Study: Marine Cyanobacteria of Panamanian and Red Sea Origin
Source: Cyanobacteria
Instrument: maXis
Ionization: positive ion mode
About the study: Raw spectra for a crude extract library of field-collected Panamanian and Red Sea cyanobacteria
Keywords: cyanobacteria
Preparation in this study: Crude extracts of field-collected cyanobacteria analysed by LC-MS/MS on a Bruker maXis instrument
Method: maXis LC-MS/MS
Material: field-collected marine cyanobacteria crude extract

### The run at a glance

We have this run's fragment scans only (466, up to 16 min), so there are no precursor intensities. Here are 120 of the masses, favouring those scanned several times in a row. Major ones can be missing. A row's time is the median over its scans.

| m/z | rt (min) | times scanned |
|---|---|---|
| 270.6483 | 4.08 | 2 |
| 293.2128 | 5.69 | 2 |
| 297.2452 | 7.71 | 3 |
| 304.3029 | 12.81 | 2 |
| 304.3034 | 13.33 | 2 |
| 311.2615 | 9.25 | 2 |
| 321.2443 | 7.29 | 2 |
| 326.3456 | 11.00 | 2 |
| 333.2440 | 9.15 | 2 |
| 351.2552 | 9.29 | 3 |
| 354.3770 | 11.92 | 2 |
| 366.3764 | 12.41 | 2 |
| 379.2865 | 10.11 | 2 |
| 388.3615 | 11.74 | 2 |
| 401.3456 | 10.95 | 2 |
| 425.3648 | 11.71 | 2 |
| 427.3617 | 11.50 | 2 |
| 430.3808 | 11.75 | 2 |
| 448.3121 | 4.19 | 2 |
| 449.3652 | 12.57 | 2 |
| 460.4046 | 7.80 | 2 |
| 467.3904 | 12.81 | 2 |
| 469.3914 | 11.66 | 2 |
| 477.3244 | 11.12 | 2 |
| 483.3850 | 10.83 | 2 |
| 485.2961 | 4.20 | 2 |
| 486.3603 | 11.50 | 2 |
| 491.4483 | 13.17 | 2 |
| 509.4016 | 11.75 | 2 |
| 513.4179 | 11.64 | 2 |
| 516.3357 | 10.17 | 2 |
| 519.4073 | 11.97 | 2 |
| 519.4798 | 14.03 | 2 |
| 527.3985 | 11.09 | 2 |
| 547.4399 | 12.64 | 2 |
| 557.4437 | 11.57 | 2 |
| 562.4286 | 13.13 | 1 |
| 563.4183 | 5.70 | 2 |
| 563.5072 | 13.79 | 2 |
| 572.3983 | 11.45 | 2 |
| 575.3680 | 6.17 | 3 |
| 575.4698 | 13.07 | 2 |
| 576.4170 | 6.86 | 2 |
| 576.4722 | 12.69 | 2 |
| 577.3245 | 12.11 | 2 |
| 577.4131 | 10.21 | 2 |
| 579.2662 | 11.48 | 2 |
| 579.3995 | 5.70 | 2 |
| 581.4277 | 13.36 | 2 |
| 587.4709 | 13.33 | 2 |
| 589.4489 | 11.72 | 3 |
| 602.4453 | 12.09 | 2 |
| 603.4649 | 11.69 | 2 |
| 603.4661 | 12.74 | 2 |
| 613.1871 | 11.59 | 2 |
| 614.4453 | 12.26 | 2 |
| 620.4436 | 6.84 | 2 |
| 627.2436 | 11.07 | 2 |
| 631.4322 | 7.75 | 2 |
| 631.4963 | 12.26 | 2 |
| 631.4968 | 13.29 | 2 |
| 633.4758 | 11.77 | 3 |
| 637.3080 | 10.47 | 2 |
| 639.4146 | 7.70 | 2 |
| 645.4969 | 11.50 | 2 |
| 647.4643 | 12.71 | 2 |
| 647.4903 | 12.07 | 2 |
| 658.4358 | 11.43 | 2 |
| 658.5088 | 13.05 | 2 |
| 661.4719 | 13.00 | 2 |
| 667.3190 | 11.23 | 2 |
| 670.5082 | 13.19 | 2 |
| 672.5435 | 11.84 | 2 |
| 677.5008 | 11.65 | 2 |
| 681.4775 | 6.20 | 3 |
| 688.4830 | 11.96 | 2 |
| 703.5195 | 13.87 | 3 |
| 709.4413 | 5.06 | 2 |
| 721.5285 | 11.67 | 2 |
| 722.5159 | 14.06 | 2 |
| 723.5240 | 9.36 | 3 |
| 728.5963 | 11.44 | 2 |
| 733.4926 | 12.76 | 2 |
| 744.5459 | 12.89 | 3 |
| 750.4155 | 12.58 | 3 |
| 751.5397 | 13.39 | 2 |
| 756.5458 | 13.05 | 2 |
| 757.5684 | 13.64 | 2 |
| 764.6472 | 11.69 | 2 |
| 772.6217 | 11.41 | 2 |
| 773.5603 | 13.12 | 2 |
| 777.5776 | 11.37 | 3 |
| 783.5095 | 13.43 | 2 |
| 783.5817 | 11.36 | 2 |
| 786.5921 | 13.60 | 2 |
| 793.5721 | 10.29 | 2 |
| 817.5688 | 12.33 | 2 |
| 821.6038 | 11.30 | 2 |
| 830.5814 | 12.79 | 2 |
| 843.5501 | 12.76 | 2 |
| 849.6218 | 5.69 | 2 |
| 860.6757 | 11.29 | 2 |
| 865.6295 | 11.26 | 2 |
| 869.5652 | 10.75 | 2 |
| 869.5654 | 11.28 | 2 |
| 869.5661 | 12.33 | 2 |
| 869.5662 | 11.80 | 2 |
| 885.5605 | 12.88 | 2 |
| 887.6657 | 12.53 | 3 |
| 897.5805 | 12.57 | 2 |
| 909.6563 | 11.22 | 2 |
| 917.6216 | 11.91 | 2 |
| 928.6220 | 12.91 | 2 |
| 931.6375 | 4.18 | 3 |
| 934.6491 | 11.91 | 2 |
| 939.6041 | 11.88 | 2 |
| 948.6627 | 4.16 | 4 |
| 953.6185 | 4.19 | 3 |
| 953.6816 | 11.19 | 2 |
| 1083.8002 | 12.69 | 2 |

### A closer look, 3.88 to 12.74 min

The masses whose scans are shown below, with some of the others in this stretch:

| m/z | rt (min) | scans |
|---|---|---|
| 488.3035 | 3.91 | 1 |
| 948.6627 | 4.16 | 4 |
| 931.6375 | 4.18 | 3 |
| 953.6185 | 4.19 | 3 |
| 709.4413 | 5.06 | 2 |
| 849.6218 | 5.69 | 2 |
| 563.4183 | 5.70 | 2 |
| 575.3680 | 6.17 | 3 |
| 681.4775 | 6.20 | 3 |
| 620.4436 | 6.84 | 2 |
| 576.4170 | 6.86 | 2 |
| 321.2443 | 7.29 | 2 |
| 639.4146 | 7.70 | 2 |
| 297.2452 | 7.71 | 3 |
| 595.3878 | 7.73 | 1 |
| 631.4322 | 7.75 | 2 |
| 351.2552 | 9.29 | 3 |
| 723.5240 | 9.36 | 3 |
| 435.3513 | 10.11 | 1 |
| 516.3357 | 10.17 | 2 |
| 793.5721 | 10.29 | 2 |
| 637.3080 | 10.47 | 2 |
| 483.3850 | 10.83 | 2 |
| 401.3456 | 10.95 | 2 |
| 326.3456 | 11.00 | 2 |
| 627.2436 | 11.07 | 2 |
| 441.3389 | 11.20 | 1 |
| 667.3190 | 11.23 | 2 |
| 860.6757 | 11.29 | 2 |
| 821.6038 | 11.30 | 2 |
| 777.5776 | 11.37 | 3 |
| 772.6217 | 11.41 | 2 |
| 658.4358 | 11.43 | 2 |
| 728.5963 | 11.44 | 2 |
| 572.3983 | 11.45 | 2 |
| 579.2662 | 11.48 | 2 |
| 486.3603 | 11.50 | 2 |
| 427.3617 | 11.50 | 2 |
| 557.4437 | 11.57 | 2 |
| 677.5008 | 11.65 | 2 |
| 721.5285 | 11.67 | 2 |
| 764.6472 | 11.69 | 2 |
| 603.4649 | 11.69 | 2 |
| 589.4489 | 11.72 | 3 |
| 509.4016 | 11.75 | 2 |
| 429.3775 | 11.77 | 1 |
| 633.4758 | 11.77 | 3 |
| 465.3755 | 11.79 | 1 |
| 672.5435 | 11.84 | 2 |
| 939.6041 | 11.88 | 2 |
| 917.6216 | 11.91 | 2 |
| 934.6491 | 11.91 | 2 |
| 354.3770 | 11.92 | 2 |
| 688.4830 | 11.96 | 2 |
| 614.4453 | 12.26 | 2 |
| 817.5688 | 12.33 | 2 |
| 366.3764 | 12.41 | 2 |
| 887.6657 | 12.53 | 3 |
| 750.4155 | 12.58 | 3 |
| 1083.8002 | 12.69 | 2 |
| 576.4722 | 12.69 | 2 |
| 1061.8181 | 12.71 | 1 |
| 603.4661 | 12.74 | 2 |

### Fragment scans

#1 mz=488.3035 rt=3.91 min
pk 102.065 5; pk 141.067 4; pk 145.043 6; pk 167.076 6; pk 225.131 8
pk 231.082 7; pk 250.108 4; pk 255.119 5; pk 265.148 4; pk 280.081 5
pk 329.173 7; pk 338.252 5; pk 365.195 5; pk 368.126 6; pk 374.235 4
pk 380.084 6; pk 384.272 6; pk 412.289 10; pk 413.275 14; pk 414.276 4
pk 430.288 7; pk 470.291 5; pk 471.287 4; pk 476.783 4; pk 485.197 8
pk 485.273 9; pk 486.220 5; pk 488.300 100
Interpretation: Tentative composition C26H43NNaO6+. A better scan would help confirm this.
Annotated peaks: 488.300: C26H43NNaO6+ precursor; 470.291: C26H41NNaO5+ (loss of H2O); 430.288: C24H41NNaO4+ (loss of C2H2O2); 412.289: C26H38NO3+; 338.252: C16H36NO6+ (loss of C10H7Na); 329.173: C18H26NaO4+ (loss of C8H17NO2); 225.131: C9H21O6+

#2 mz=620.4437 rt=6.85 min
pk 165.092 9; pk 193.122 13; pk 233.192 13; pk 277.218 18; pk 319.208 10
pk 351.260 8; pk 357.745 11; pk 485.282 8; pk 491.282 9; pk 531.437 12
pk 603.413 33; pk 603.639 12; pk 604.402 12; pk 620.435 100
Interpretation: Tentative composition C32H62NO10+. A better scan would help confirm this.
Annotated peaks: 620.435: C32H62NO10+ precursor; 604.402: C31H58NO10+ (loss of CH4); 603.413: C32H59O10+ (loss of NH3); 491.282: C24H43O10+ (loss of C8H19N); 319.208: C23H27O+; 277.218: C18H29O2+; 233.192: C16H25O+; 193.122: C12H17O2+; 165.092: C10H13O2+

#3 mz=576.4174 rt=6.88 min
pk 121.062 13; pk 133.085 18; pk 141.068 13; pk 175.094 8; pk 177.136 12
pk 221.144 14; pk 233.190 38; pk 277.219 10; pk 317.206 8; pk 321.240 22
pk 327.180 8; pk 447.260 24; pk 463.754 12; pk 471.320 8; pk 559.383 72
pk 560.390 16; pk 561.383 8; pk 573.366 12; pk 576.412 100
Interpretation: [M+NH4]+ of C30H54O9; best candidate, uncertain: Anapoe-X-114, CC(C)(C)CC(C)(C)c1ccc(OCCOCCOCCOCCOCCOCCOCCOCCO)cc1. A better scan would help confirm this.
Annotated peaks: 576.412: C30H58NO9+ precursor; 559.383: C30H55O9+ (loss of NH3); 447.260: C22H39O9+ (loss of C8H19N); 277.219: C18H29O2+; 233.190: C16H25O+; 133.085: C6H13O3+
Ranked candidates for C30H54O9 [M+NH4]+: Anapoe-X-114, CC(C)(C)CC(C)(C)c1ccc(OCCOCCOCCOCCOCCOCCOCCOCCO)cc1 (56%); CCCCCCCCc1ccc(OCCOCCOCCOCCOCCOCCOCCOCCO)cc1 (3%); something else (41%)

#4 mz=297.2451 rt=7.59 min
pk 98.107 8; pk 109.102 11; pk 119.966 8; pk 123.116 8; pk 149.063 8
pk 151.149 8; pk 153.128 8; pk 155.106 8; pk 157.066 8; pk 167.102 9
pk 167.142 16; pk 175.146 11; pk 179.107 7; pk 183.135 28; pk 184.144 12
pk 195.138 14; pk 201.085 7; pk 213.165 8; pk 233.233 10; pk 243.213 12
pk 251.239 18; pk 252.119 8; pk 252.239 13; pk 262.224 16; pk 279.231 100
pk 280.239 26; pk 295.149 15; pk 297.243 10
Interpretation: Tentative composition C18H33O3+.
Annotated peaks: 297.243: C18H33O3+ precursor; 279.231: C18H31O2+ (loss of H2O); 251.239: C17H31O+ (loss of CH2O2); 243.213: C18H27+ (loss of 3 H2O); 213.165: C16H21+; 195.138: C12H19O2+ (loss of C6H14O); 167.142: C11H19O+ (loss of C7H14O2); 155.106: C9H15O2+ (loss of C9H18O); 153.128: C10H17O+ (loss of C8H16O2); 151.149: C11H19+ (loss of C7H14O3); 123.116: C9H15+ (loss of C9H18O3); 109.102: C8H13+ (loss of C10H20O3)

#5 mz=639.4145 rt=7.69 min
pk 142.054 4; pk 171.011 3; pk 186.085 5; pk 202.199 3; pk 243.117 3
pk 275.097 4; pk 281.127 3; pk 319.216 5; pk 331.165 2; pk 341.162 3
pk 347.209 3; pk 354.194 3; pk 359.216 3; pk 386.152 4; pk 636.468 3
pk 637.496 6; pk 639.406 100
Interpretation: Tentative composition C33H60NaO10+. This ion alone may not settle the call.
Annotated peaks: 639.406: C33H60NaO10+ precursor; 359.216: C20H32NaO4+; 347.209: C17H31O7+; 341.162: C17H25O7+; 275.097: C8H19O10+

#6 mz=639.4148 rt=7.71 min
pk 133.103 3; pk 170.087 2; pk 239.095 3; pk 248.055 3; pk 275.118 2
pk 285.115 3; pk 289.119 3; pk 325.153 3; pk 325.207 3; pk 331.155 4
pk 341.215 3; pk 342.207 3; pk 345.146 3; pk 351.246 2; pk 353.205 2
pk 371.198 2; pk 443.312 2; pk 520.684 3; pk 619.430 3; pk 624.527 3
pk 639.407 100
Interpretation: [M+Na]+ of C33H60O10; a weak lead is Nonoxynol-9, CCCCCCCCCc1ccc(OCCOCCOCCOCCOCCOCCOCCOCCOCCO)cc1 or something close to it. This ion alone may not settle the call.
Annotated peaks: 639.407: C33H60NaO10+ precursor; 443.312: C26H44NaO4+ (loss of C7H16O6); 341.215: C15H33O8+; 133.103: C10H13+

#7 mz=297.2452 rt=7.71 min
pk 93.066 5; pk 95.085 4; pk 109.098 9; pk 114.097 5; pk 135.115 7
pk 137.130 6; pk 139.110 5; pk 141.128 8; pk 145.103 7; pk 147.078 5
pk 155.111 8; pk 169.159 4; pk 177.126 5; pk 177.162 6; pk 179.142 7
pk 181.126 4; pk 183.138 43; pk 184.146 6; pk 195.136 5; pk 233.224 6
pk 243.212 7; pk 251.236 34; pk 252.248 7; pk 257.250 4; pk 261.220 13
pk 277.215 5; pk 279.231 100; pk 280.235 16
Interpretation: Likely formula C18H32O3 ([M+H]+, ion C18H33O3+).
Annotated peaks: 279.231: C18H31O2+ (loss of H2O); 261.220: C18H29O+ (loss of 2 H2O); 251.236: C17H31O+ (loss of CH2O2); 243.212: C18H27+ (loss of 3 H2O); 233.224: C17H29+ (loss of CH2O2 + H2O); 195.136: C12H19O2+ (loss of C6H14O); 183.138: C11H19O2+ (loss of C7H14O); 179.142: C12H19O+ (loss of C6H14O2); 177.162: C13H21+ (loss of C5H12O3); 169.159: C11H21O+ (loss of C7H12O2); 141.128: C9H17O+ (loss of C9H16O2)

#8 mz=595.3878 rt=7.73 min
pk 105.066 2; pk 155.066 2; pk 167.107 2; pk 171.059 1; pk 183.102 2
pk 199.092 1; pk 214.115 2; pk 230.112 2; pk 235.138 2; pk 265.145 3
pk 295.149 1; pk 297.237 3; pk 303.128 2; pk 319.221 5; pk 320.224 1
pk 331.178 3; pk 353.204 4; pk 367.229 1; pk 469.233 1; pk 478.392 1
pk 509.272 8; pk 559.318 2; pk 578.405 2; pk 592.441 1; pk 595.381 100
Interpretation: Tentative composition C31H56NaO9+. This ion alone may not settle the call.
Annotated peaks: 595.381: C31H56NaO9+ precursor; 509.272: C25H42NaO9+ (loss of C6H14); 367.229: C17H35O8+; 331.178: C16H27O7+; 319.221: C18H32NaO3+; 265.145: C15H21O4+; 199.092: C8H16NaO4+; 183.102: C10H15O3+; 167.107: C10H15O2+

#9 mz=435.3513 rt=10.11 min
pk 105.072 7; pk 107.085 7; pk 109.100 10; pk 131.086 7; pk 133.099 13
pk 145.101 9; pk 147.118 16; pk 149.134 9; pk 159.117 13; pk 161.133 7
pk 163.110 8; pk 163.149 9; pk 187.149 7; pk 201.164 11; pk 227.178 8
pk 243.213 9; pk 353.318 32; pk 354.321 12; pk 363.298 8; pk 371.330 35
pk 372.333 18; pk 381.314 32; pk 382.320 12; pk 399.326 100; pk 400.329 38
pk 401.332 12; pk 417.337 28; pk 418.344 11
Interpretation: Tentative composition C27H47O4+. Class: Steroids and steroid derivatives.
Annotated peaks: 417.337: C27H45O3+ (loss of H2O); 399.326: C27H43O2+ (loss of 2 H2O); 381.314: C27H41O+ (loss of 3 H2O); 371.330: C26H43O+ (loss of CH2O2 + H2O); 353.318: C26H41+; 243.213: C18H27+ (loss of C9H20O4); 227.178: C17H23+; 201.164: C15H21+; 187.149: C14H19+; 163.149: C12H19+; 163.110: C11H15O+; 161.133: C12H17+; 159.117: C12H15+; 149.134: C11H17+; 147.118: C11H15+; 145.101: C11H13+; 133.099: C10H13+; 131.086: C10H11+; 109.100: C8H13+; 107.085: C8H11+; 105.072: C8H9+

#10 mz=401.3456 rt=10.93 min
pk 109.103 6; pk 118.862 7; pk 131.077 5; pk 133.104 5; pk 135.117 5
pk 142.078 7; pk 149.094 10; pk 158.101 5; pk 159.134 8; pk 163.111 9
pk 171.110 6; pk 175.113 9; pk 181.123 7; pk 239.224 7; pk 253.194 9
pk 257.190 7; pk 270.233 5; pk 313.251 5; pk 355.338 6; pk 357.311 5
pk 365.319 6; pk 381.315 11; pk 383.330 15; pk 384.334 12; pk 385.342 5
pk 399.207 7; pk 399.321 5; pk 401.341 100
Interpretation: Tentative composition C27H45O2+. A better scan would help confirm this.
Annotated peaks: 401.341: C27H45O2+ precursor; 383.330: C27H43O+ (loss of H2O); 365.319: C27H41+ (loss of 2 H2O); 357.311: C25H41O+ (loss of C2H4O); 355.338: C26H43+ (loss of CH2O2); 313.251: C22H33O+ (loss of C5H12O); 257.190: C18H25O+ (loss of C9H20O); 181.123: C11H17O2+; 175.113: C12H15O+; 163.111: C11H15O+; 135.117: C10H15+; 109.103: C8H13+
Ranked candidates for C27H44O2 [M+H]+: alfacalcidol, C=C1C(=CC=C2CCCC3(C)C2CCC3C(C)CCCC(C)C)CC(O)CC1O (16%); 7-Dehydrocholesterol 5,6-oxide, CC(C)CCCC(C)C1CCC2C3=CC4OC45CC(O)CCC5(C)C3CCC21C (5%); 7-Oxocholesterol, CC(C)CCCC(C)C1CCC2C3C(=O)C=C4CC(O)CCC4(C)C3CCC12C (5%); something else (74%)

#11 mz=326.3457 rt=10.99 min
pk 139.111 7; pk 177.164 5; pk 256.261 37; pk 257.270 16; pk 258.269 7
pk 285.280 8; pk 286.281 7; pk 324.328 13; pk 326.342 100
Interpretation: Tentative composition C21H44NO+.
Annotated peaks: 326.342: C21H44NO+ precursor; 256.261: C16H34NO+ (loss of C5H10); 177.164: C13H21+; 139.111: C9H15O+

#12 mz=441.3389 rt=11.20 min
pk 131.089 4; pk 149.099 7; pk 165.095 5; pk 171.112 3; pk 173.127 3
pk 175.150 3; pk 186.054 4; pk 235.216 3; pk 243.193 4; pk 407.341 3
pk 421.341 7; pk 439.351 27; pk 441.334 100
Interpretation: Ion formula C27H46NaO3+; adduct and structure open. This ion alone may not settle the call.

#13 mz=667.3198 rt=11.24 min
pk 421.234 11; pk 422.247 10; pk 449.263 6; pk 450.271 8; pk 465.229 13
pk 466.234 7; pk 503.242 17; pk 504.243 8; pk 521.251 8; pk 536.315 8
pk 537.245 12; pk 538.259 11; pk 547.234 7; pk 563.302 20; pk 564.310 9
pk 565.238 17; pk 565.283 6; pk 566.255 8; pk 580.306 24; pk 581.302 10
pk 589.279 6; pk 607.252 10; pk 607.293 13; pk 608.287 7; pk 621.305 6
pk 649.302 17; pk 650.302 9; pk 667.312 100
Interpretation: Tentative composition C38H43N4O7+.
Annotated peaks: 667.312: C38H43N4O7+ precursor; 649.302: C38H41N4O6+ (loss of H2O); 621.305: C37H41N4O5+ (loss of CH2O2); 607.293: C36H39N4O5+ (loss of C2H4O2); 607.252: C35H35N4O6+ (loss of C3H8O); 589.279: C36H37N4O4+ (loss of C2H6O3); 566.255: C35H36NO6+ (loss of C3H7N3O); 565.283: C34H37N4O4+ (loss of C4H6O3); 565.238: C34H33N2O6+ (loss of C4H10N2O); 547.234: C33H31N4O4+ (loss of C5H12O3); 536.315: C36H42NO3+ (loss of C2HN3O4); 450.271: C27H36N3O3+

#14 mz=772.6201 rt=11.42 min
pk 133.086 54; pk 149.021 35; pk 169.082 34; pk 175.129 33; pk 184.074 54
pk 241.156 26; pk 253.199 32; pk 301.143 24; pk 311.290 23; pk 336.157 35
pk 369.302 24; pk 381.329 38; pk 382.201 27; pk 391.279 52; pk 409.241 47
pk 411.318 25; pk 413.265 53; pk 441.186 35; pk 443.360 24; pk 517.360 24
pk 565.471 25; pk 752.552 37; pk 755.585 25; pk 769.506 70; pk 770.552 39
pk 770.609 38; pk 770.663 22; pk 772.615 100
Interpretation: Tentative composition C44H87NO7P+.

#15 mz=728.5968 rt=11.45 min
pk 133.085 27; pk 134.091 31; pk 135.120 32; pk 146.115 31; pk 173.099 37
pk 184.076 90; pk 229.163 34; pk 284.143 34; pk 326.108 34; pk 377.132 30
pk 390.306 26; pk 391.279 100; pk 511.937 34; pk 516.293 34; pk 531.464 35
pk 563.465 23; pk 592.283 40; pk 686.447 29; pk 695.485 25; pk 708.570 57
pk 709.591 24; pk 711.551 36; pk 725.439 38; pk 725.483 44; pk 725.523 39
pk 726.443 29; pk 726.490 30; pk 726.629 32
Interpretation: A weak lead: PC O-34:1, C42H84NO7P, [M+H-H2O]+.

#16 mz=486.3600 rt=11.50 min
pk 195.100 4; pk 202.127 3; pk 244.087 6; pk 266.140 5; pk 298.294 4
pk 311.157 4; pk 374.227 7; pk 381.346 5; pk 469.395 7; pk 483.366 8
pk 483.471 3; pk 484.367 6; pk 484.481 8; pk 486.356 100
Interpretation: Tentative composition C28H49NNaO4+. This ion alone may not settle the call.

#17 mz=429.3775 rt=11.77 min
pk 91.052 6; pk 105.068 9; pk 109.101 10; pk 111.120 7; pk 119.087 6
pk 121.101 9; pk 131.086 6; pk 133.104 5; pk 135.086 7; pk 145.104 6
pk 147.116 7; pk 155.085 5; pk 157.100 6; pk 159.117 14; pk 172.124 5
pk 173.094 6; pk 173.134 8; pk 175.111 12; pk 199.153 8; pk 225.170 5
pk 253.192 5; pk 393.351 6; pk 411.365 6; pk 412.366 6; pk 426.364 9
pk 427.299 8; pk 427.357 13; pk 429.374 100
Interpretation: Tentative composition C29H49O2+.

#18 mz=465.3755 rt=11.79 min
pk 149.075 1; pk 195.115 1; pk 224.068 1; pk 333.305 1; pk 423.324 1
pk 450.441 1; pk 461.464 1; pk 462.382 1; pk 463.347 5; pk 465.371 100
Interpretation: Likely siloxane background ion. A better scan would help confirm this.

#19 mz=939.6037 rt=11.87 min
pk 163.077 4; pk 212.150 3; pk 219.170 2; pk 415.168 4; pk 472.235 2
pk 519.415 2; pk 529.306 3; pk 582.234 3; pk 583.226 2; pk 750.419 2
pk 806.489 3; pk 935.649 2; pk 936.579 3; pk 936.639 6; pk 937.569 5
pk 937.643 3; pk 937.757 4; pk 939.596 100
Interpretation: Tentative composition C56H84NaO10+. A better scan would help confirm this.

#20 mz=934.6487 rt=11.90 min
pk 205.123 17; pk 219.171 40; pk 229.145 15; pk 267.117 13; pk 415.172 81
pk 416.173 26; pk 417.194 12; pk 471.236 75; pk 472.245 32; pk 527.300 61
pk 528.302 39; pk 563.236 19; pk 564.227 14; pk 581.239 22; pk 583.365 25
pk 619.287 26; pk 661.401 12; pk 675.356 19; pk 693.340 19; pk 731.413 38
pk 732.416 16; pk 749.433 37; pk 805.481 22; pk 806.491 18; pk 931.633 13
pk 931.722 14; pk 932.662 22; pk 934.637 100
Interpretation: Tentative composition C56H88NO10+. This ion alone may not settle the call.
Annotated peaks: 934.637: C56H88NO10+ precursor; 806.491: C47H68NO10+ (loss of C9H20); 805.481: C48H69O10+ (loss of C8H19N); 749.433: C44H61O10+ (loss of C12H27N); 661.401: C37H57O10+; 583.365: C35H51O7+; 581.239: C32H37O10+; 528.302: C30H42NO7+; 527.300: C31H43O7+; 472.245: C30H34NO4+; 267.117: C21H15+; 229.145: C12H21O4+; 205.123: C13H17O2+

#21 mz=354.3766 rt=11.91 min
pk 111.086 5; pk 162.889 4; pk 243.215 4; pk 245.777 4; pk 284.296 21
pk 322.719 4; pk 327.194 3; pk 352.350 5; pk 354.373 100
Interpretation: Ion formula C23H48NO+; adduct and structure open. A better scan would help confirm this.

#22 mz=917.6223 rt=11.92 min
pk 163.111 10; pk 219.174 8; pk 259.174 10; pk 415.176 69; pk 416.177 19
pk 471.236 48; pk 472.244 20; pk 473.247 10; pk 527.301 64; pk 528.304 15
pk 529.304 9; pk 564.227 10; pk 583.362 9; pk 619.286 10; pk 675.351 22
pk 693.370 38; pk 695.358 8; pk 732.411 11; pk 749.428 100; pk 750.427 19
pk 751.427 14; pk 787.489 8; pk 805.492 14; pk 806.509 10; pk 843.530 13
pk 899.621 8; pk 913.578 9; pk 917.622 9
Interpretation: [M+H]+ of C56H84O10; best candidate, uncertain: CC(C)(C)c1cc(CCC(=O)OCC(CO)(COC(=O)CCc2cc(C(C)(C)C)c(O)c(C(C)(C)C)c2)COC(=O)CCc2cc(C(C)(C)C)c(O)c(C(C)(C)C)c2)cc(C(C)(C)C)c1O.
Annotated peaks: 917.622: C56H85O10+ precursor; 805.492: C48H69O10+ (loss of C8H16); 749.428: C44H61O10+ (loss of C12H24); 693.370: C40H53O10+; 675.351: C40H51O9+; 619.286: C36H43O9+; 583.362: C35H51O7+; 527.301: C31H43O7+; 415.176: C23H27O7+; 219.174: C15H23O+; 163.111: C11H15O+
Ranked candidates for C56H84O10 [M+H]+: CC(C)(C)c1cc(CCC(=O)OCC(CO)(COC(=O)CCc2cc(C(C)(C)C)c(O)c(C(C)(C)C)c2)COC(=O)CCc2cc(C(C)(C)C)c(O)c(C(C)(C)C)c2)cc(C(C)(C)C)c1O (56%); something else (44%)

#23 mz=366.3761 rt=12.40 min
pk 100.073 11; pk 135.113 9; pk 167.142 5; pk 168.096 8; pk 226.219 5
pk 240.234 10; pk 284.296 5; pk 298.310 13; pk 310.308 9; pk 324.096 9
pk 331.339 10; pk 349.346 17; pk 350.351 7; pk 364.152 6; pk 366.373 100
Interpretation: A weak lead: FA 24:1 amide, C24H47NO, [M+H]+. A better scan would help confirm this.
Annotated peaks: 366.373: C24H48NO+ precursor; 349.346: C24H45O+ (loss of NH3); 331.339: C24H43+ (loss of H2O + NH3); 310.308: C20H40NO+ (loss of C4H8); 298.310: C19H40NO+ (loss of C5H8); 284.296: C18H38NO+ (loss of C6H10); 240.234: C15H30NO+ (loss of C9H18); 226.219: C14H28NO+ (loss of C10H20); 167.142: C11H19O+ (loss of C13H29N)

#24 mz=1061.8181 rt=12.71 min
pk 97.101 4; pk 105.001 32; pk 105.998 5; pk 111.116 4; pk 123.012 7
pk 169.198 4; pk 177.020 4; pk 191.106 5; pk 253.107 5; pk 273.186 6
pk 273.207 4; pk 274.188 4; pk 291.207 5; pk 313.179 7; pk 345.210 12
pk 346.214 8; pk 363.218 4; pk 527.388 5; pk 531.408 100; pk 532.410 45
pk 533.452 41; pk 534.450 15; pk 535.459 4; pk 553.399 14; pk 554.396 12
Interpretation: Tentative composition C60H117O10S2+. This ion alone may not settle the call. Much of the strong signal is not assigned to this ion.

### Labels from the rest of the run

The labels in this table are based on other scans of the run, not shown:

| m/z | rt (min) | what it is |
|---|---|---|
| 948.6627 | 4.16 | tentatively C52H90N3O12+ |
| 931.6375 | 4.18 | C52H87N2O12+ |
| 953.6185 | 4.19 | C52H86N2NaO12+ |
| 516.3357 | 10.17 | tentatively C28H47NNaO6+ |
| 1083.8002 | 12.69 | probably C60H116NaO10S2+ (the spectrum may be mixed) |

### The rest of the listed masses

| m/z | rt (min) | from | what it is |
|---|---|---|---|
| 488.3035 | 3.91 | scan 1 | tentatively C26H43NNaO6+ |
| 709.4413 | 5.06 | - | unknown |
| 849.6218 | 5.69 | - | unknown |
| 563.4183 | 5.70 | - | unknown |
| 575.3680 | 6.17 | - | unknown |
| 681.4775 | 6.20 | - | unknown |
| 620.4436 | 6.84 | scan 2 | tentatively C32H62NO10+ |
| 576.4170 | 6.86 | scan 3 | tentatively Anapoe-X-114, C30H54O9 [M+NH4]+, usually a lab contaminant |
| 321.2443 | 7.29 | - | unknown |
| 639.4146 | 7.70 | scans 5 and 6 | tentatively Nonoxynol-9 or an isomer, C33H60O10 [M+Na]+, usually a lab contaminant |
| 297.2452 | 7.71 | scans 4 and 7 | probably C18H32O3 [M+H]+ |
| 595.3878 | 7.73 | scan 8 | tentatively C31H56NaO9+, in a PEG-type series, so probably a contaminant |
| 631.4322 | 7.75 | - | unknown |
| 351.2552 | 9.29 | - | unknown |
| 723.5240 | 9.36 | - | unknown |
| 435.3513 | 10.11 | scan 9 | tentatively C27H47O4+ |
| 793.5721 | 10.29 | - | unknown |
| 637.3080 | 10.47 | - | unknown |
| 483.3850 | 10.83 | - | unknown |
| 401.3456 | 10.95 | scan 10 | tentatively C27H45O2+ |
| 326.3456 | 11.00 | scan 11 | tentatively C21H44NO+ |
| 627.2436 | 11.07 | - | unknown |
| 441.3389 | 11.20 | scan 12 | probably C27H46NaO3+ |
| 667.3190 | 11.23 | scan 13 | tentatively C38H43N4O7+ |
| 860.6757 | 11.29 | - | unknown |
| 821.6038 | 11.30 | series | likely an ethoxylated polymer, one of a series 44.026 Da apart in neutral mass |
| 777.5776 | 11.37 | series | likely an ethoxylated polymer, one of a series 44.026 Da apart in neutral mass |
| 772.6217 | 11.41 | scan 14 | tentatively C44H87NO7P+ |
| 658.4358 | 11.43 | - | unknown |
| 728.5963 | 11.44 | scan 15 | tentatively PC O-34:1, C42H84NO7P [M+H-H2O]+ |
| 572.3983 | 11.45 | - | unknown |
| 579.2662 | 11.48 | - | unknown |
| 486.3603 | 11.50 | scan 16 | tentatively C28H49NNaO4+ |
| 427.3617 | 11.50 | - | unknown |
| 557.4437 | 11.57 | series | likely an ethoxylated polymer, one of a series 44.026 Da apart in neutral mass |
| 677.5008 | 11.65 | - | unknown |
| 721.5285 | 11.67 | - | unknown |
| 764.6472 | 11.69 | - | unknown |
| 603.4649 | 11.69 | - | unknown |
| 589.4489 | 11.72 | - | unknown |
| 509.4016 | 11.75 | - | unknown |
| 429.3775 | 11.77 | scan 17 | tentatively C29H49O2+ |
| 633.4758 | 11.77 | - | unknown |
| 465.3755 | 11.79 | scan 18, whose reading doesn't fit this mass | unknown |
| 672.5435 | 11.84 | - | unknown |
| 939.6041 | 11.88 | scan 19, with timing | probably [M+Na]+ of the molecule that gives 917.6216 (C56H84O10), usually a lab contaminant |
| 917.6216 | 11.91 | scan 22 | tentatively CC(C)(C)c1cc(CCC(=O)OCC(CO)(COC(=O)CCc2cc(C(C)(C)C)c(O)c(C(C)(C)C)c2)COC(=O)CCc2cc(C(C)(C)C)c(O)c(C(C)(C)C)c2)cc(C(C)(C)C)c1O, C56H84O10 [M+H]+, usually a lab contaminant |
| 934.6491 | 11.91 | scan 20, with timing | probably [M+NH4]+ of the molecule that gives 917.6216 (C56H84O10), usually a lab contaminant |
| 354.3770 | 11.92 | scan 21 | probably C23H48NO+ |
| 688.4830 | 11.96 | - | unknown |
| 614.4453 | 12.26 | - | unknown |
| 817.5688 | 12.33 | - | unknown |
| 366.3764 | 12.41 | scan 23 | tentatively FA 24:1 amide, C24H47NO [M+H]+, usually a lab contaminant |
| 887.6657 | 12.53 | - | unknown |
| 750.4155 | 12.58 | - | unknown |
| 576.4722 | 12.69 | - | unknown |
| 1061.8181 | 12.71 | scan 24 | tentatively C60H117O10S2+ (the spectrum may be mixed) |
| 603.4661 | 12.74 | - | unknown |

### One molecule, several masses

- At 11.91 min, 3 masses probably come from one molecule, tentatively CC(C)(C)c1cc(CCC(=O)OCC(CO)(COC(=O)CCc2cc(C(C)(C)C)c(O)c(C(C)(C)C)c2)COC(=O)CCc2cc(C(C)(C)C)c(O)c(C(C)(C)C)c2)cc(C(C)(C)C)c1O (C56H84O10), usually a lab contaminant: 917.6216 [M+H]+, 939.6041 [M+Na]+ and 934.6491 [M+NH4]+.